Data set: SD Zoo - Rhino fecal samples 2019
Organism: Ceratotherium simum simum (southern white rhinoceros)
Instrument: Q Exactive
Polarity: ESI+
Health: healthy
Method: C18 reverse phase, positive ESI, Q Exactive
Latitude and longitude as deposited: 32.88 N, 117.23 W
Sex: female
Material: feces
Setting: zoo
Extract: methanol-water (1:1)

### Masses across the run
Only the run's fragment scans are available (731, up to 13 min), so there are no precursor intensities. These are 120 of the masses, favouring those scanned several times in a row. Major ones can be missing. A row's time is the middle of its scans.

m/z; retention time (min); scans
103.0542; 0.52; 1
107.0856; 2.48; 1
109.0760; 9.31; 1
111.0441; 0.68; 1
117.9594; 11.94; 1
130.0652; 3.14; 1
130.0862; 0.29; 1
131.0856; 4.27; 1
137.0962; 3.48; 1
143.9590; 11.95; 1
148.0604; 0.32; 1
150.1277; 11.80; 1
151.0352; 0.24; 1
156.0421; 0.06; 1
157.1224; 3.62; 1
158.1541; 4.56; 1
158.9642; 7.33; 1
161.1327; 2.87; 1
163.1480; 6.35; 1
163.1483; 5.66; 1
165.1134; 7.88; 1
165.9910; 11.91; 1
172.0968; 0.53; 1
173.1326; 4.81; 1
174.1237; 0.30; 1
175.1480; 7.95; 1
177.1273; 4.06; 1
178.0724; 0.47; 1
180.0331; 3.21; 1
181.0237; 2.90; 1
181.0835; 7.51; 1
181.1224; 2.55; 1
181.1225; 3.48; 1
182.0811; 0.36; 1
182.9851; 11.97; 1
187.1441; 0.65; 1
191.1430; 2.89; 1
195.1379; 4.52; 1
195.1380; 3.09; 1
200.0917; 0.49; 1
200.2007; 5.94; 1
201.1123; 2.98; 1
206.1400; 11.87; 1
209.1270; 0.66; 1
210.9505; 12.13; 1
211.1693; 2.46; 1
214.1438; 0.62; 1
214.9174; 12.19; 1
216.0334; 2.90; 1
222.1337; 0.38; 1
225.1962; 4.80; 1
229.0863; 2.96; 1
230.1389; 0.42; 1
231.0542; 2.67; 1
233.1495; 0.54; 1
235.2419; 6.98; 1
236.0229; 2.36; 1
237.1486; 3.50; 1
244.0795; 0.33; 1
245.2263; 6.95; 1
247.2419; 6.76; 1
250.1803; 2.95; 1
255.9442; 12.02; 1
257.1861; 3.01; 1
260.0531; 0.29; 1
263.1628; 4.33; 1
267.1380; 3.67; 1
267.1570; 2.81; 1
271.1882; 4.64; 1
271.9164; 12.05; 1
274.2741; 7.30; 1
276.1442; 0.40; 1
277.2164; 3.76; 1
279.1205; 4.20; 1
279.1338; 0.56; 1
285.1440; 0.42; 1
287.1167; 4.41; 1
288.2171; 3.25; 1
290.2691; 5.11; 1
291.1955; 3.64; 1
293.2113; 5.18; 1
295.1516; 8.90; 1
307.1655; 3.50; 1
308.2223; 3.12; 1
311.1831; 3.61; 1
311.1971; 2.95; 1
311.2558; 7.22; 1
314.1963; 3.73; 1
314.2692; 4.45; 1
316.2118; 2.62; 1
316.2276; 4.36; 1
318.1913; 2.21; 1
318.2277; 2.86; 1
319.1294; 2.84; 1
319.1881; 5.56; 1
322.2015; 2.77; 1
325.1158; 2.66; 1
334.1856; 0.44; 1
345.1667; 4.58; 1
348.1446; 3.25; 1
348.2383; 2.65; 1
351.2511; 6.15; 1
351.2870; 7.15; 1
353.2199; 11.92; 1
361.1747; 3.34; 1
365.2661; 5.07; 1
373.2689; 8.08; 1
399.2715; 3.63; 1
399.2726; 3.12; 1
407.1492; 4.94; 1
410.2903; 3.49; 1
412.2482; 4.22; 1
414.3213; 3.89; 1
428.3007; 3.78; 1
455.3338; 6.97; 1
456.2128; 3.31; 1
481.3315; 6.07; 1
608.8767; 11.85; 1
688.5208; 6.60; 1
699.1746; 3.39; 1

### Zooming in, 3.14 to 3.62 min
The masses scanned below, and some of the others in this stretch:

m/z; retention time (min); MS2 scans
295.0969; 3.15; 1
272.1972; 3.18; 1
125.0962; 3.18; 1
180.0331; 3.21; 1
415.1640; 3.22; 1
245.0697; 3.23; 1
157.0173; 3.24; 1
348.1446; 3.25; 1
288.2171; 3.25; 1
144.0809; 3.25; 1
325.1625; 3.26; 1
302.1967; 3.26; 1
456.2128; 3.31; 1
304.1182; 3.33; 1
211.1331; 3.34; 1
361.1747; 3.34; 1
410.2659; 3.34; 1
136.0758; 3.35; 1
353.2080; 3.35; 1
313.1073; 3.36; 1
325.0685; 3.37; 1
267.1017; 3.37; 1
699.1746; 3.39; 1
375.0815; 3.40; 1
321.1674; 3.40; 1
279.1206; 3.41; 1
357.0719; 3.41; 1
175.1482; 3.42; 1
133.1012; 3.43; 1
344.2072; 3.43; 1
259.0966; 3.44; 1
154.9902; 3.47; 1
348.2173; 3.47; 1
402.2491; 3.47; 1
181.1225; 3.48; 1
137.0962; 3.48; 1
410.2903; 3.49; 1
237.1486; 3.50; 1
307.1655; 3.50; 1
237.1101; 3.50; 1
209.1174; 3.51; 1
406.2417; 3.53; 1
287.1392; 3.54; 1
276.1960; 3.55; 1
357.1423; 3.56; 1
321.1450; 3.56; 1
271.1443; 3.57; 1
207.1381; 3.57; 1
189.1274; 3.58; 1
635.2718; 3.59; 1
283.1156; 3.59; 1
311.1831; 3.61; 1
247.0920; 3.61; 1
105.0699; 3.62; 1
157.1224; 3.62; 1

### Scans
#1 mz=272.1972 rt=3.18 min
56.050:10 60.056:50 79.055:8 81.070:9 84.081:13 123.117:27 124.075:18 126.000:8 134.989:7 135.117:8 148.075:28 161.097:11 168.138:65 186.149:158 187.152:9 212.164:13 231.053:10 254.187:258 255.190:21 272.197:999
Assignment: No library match. Ranked ion formulas (unconfirmed): C13H26N3O3+, score 0.87. The first would be C13H25N3O3 as [M+H]+. Assuming C13H26N3O3+: peaks explained: 254.187 C13H24N3O2+, 212.164 C12H22NO2+, 186.149 C10H20NO2+, 168.138 C10H18NO+, 161.097 C11H13O+, 148.075 C9H10NO+, 124.075 C7H10NO+, 123.117 C9H15+, 84.081 C5H10N+. Neutral losses: H2O to 254.187.

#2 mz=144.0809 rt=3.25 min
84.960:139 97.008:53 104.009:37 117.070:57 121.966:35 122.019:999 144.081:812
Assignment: Composition C10H10N+; not identified further. Possibly formed in the source. Much of the strong signal is not assigned to this ion.

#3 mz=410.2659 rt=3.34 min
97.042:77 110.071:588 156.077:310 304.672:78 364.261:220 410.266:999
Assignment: Likely formula C21H35N3O5 ([M+H]+, ion C21H36N3O5+). Confidence 0.81.
Structure candidates for C21H35N3O5 [M+H]+, most likely first:
O=C(O)CCCCCCCCCCCCCC(=O)NC(Cc1cnc[nH]1)C(=O)O (in silico) (0.20)
other (0.80)
Peaks:
110.071: C5H8N3+
156.077: C6H10N3O2+
410.266: C21H36N3O5+ precursor

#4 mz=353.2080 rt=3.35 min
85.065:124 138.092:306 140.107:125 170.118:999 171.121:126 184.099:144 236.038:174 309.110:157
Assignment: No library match. Ranked ion formulas (unconfirmed): C18H29N2O5+, score 0.08. Low-mass fragments fit 170.118 C9H16NO2+, 140.107 C8H14NO+, 138.092 C8H12NO+, 85.065 C5H9O+.

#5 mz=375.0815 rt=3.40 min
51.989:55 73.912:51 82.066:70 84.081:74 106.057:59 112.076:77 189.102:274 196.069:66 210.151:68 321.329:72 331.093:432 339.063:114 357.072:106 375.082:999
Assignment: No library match. Ranked ion formulas (unconfirmed): C17H15N2O8+, score 0.25. Neutral losses: H2O to 357.072, CO2 to 331.093. Low-mass fragments fit 112.076 C6H10NO+, 84.081 C5H10N+.

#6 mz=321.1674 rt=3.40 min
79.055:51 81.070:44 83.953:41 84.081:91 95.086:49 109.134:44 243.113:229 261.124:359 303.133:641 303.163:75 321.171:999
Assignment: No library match. No confident formula. Low-mass fragments fit 95.086 C7H11+, 84.081 C5H10N+, 81.070 C6H9+, 79.055 C6H7+.

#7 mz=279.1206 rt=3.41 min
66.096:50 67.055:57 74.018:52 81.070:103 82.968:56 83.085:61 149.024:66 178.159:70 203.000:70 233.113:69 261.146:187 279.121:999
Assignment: Tentative composition C13H20NaO5+. This ion alone may not settle the call.

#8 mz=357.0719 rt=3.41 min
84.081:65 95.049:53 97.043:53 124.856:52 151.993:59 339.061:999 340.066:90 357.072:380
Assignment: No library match. Ranked ion formulas (unconfirmed): C17H13N2O7+, score 0.85. The first would be C17H12N2O7 as [M+H]+. Assuming C17H13N2O7+: peaks explained: 339.061 C17H11N2O6+, 95.049 C6H7O+. Neutral losses: H2O to 339.061.

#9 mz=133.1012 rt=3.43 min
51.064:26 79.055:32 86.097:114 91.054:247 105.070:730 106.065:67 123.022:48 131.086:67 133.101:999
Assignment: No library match. No confident formula. Neutral losses: C2H4 to 105.070, C3H6 to 91.054. Low-mass fragments fit 131.086 C10H11+, 105.070 C8H9+, 91.054 C7H7+.

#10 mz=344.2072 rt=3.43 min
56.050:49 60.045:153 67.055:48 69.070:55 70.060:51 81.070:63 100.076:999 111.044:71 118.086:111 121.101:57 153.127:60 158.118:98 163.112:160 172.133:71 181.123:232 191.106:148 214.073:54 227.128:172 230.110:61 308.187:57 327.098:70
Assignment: Likely formula C17H29NO6 ([M+H]+, ion C17H30NO6+). Confidence 0.70.
Peaks:
56.050: C3H6N+
60.045: C2H6NO+
67.055: C5H7+
69.070: C5H9+
81.070: C6H9+
100.076: C5H10NO+
111.044: C6H7O2+
118.086: C5H12NO2+
121.101: C9H13+
153.127: C10H17O+
158.118: C8H16NO2+
163.112: C11H15O+
172.133: C9H18NO2+
181.123: C11H17O2+
227.128: C12H19O4+

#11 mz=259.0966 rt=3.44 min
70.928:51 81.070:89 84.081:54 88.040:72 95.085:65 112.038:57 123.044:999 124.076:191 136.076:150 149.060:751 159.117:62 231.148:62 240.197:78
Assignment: Likely formula C15H14O4 ([M+H]+, ion C15H15O4+). Confidence 0.85.
Structure candidates for C15H14O4 [M+H]+, most likely first:
Demethylvestitol, Oc1ccc(C2COc3cc(O)ccc3C2)c(O)c1 (0.30)
other (0.70)
Peaks:
81.070: C6H9+
95.085: C7H11+
123.044: C7H7O2+
149.060: C9H9O2+
159.117: C12H15+ (loss of C3O4)

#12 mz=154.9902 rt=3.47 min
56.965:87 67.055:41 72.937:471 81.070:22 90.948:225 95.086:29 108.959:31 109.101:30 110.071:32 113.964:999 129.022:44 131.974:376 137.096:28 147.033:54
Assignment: Likely inorganic or metal-containing ion. Confidence 0.80.

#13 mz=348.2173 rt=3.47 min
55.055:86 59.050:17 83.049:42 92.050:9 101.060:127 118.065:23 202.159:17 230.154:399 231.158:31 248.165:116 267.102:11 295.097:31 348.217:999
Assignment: Tentative composition C20H30NO4+. Confidence 0.89.
Structure candidates for C20H30NO4 [M]+, most likely first:
O=C(O)CCCCCCCC=Cc1cccc[n+]1CCCCC(=O)O (in silico) (0.13)
O=C(O)CCCCCCCC=Cc1ccc[n+](CCCCC(=O)O)c1 (in silico) (0.04)
other (0.83)
Peaks:
55.055: C4H7+
59.050: C3H7O+
83.049: C5H7O+
101.060: C5H9O2+
118.065: C8H8N+
202.159: C14H20N+
230.154: C15H20NO+
248.165: C15H22NO2+
348.217: C20H30NO4+ precursor

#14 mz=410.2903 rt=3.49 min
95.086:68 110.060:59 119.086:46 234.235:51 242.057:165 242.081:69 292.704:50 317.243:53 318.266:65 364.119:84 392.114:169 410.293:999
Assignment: Tentative composition C23H40NO5+. This scan alone may not settle the call.

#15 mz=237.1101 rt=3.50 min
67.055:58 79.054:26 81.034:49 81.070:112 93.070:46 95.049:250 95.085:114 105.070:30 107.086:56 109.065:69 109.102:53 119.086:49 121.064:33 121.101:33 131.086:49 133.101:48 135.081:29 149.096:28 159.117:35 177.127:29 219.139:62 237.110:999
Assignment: Tentative composition C11H18NaO4+. Confidence 0.52.
Peaks:
67.055: C5H7+
79.054: C6H7+
81.034: C5H5O+
81.070: C6H9+
93.070: C7H9+
95.049: C6H7O+
95.085: C7H11+
105.070: C8H9+
107.086: C8H11+
109.065: C7H9O+
109.102: C8H13+
119.086: C9H11+
121.064: C8H9O+
121.101: C9H13+
131.086: C10H11+
133.101: C10H13+
135.081: C9H11O+
149.096: C10H13O+
237.110: C11H18NaO4+ precursor

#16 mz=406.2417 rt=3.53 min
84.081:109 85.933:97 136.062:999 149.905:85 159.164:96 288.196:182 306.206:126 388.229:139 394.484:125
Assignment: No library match. No confident formula. Low-mass fragments fit 136.062 C5H6N5+, 84.081 C5H10N+.

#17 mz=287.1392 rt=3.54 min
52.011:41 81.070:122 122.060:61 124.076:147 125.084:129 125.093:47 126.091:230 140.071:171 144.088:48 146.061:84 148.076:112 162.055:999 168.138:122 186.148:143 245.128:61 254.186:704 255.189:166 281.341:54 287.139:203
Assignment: Likely formula C16H18N2O3 ([M+H]+, ion C16H19N2O3+). Confidence 0.71.
Peaks:
81.070: C6H9+
122.060: C7H8NO+
124.076: C7H10NO+
126.091: C7H12NO+
140.071: C7H10NO2+
146.061: C9H8NO+
148.076: C9H10NO+
162.055: C9H8NO2+
245.128: C14H17N2O2+ (loss of C2H2O)
287.139: C16H19N2O3+ precursor

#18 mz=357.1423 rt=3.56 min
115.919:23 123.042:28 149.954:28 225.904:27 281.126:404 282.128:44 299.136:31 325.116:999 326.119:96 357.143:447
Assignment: Likely formula C17H22N2O5 ([M+Na]+, ion C17H22N2NaO5+). Confidence 0.80. Likely class: Carboxylic acids and derivatives.
Peaks:
281.126: C15H18N2NaO2+ (loss of C2H4O3)
325.116: C16H18N2NaO4+ (loss of CH4O)
357.143: C17H22N2NaO5+ precursor

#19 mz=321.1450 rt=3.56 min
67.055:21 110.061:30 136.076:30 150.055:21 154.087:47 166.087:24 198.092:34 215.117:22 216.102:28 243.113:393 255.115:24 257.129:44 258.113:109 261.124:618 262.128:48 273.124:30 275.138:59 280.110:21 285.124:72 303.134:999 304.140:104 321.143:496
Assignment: Likely formula C16H20N2O5 ([M+H]+, ion C16H21N2O5+). Confidence 0.80.
Peaks:
154.087: C8H12NO2+
243.113: C14H15N2O2+ (loss of C2H6O3)
257.129: C15H17N2O2+ (loss of CH2O2 + H2O)
258.113: C15H16NO3+ (loss of CH5NO2)
261.124: C14H17N2O3+ (loss of C2H4O2)
285.124: C16H17N2O3+ (loss of 2 H2O)
303.134: C16H19N2O4+ (loss of H2O)
321.143: C16H21N2O5+ precursor

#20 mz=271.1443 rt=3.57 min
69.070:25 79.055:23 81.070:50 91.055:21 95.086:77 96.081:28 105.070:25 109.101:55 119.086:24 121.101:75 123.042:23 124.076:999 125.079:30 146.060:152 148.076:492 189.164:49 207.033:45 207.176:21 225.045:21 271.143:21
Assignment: Tentative composition C16H19N2O2+. Confidence 0.65.
Peaks:
81.070: C6H9+
95.086: C7H11+
109.101: C8H13+
121.101: C9H13+
124.076: C7H10NO+
146.060: C9H8NO+
148.076: C9H10NO+
271.143: C16H19N2O2+ precursor

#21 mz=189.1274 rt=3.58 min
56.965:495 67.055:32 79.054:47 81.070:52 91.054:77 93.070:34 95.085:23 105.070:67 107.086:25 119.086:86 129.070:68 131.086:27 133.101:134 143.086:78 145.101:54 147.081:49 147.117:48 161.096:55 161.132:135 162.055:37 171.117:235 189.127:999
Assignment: Composition C13H17O+; not identified further. Confidence 0.96.
Peaks:
67.055: C5H7+
79.054: C6H7+
81.070: C6H9+
91.054: C7H7+ (loss of C6H10O)
93.070: C7H9+ (loss of C6H8O)
95.085: C7H11+ (loss of C6H6O)
105.070: C8H9+ (loss of C5H8O)
107.086: C8H11+ (loss of C5H6O)
119.086: C9H11+ (loss of C4H6O)
129.070: C10H9+ (loss of C3H8O)
131.086: C10H11+ (loss of C3H6O)
133.101: C10H13+ (loss of C3H4O)
143.086: C11H11+ (loss of C2H6O)
145.101: C11H13+ (loss of C2H4O)
147.081: C10H11O+ (loss of C3H6)
147.117: C11H15+ (loss of C2H2O)
161.096: C11H13O+ (loss of C2H4)
161.132: C12H17+ (loss of CO)
171.117: C13H15+ (loss of H2O)
189.127: C13H17O+ precursor

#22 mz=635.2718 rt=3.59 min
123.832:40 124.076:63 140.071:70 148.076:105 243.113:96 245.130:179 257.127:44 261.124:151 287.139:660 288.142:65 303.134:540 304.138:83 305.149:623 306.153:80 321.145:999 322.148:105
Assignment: Tentative composition C33H39N4O9+. Confidence 0.70.
Peaks:
124.076: C7H10NO+
140.071: C7H10NO2+
148.076: C9H10NO+
243.113: C14H15N2O2+
245.130: C14H17N2O2+
261.124: C14H17N2O3+
287.139: C16H19N2O3+
303.134: C16H19N2O4+
305.149: C16H21N2O4+
321.145: C16H21N2O5+

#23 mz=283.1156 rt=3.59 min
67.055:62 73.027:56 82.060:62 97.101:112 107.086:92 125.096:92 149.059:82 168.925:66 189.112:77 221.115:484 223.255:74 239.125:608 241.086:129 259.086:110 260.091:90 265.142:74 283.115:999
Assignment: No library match. No confident formula. Neutral losses: CO2 to 239.125. Low-mass fragments fit 125.096 C8H13O+, 107.086 C8H11+, 97.101 C7H13+.

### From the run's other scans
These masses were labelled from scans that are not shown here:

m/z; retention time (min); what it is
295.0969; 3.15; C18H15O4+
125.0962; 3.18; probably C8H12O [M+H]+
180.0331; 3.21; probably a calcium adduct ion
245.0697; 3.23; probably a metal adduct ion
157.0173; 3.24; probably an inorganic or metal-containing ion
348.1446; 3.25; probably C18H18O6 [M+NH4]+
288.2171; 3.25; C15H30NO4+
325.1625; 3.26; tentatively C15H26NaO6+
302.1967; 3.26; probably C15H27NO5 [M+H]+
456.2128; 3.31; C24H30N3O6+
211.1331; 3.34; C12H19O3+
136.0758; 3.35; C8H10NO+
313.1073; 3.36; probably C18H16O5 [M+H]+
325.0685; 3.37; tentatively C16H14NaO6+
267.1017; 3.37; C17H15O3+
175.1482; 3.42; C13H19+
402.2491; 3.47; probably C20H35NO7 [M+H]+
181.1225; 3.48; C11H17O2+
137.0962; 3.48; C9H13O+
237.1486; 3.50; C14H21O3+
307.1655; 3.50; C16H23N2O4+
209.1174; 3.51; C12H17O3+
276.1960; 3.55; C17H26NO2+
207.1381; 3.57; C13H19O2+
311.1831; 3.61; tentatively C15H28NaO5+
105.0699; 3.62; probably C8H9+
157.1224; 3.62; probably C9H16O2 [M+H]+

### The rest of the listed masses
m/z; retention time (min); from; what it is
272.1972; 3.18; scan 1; not assigned
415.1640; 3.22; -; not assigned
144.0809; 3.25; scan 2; probably C10H10N+ (the spectrum may be mixed)
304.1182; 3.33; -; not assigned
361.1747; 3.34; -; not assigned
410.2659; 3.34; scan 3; probably C21H35N3O5 [M+H]+
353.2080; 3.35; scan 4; not assigned
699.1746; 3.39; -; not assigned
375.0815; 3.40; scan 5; not assigned
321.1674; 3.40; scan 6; not assigned
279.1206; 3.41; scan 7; tentatively C13H20NaO5+
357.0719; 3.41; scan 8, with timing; probably [M+2Na-H]+ of the molecule that gives 313.1073 (C18H16O5)
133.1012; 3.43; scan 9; not assigned
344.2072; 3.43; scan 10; probably C17H29NO6 [M+H]+
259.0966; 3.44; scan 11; probably C15H14O4 [M+H]+
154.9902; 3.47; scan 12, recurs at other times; probably an inorganic or metal-containing ion (perhaps background, or a peak's tail)
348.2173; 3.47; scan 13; tentatively C20H30NO4+
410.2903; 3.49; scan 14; tentatively C23H40NO5+
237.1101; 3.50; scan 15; tentatively C11H18NaO4+
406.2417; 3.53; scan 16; not assigned
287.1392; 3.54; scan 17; probably C16H18N2O3 [M+H]+
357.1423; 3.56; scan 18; probably C17H22N2O5 [M+Na]+
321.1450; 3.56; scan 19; probably C16H20N2O5 [M+H]+
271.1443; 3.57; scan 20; tentatively C16H19N2O2+
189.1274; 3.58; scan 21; C13H17O+
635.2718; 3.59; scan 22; tentatively C33H39N4O9+
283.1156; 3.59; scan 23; not assigned
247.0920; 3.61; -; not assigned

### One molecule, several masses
- At 3.36 min, 2 masses probably come from one molecule, C18H16O5: 313.1073 [M+H]+ and 357.0719 [M+2Na-H]+.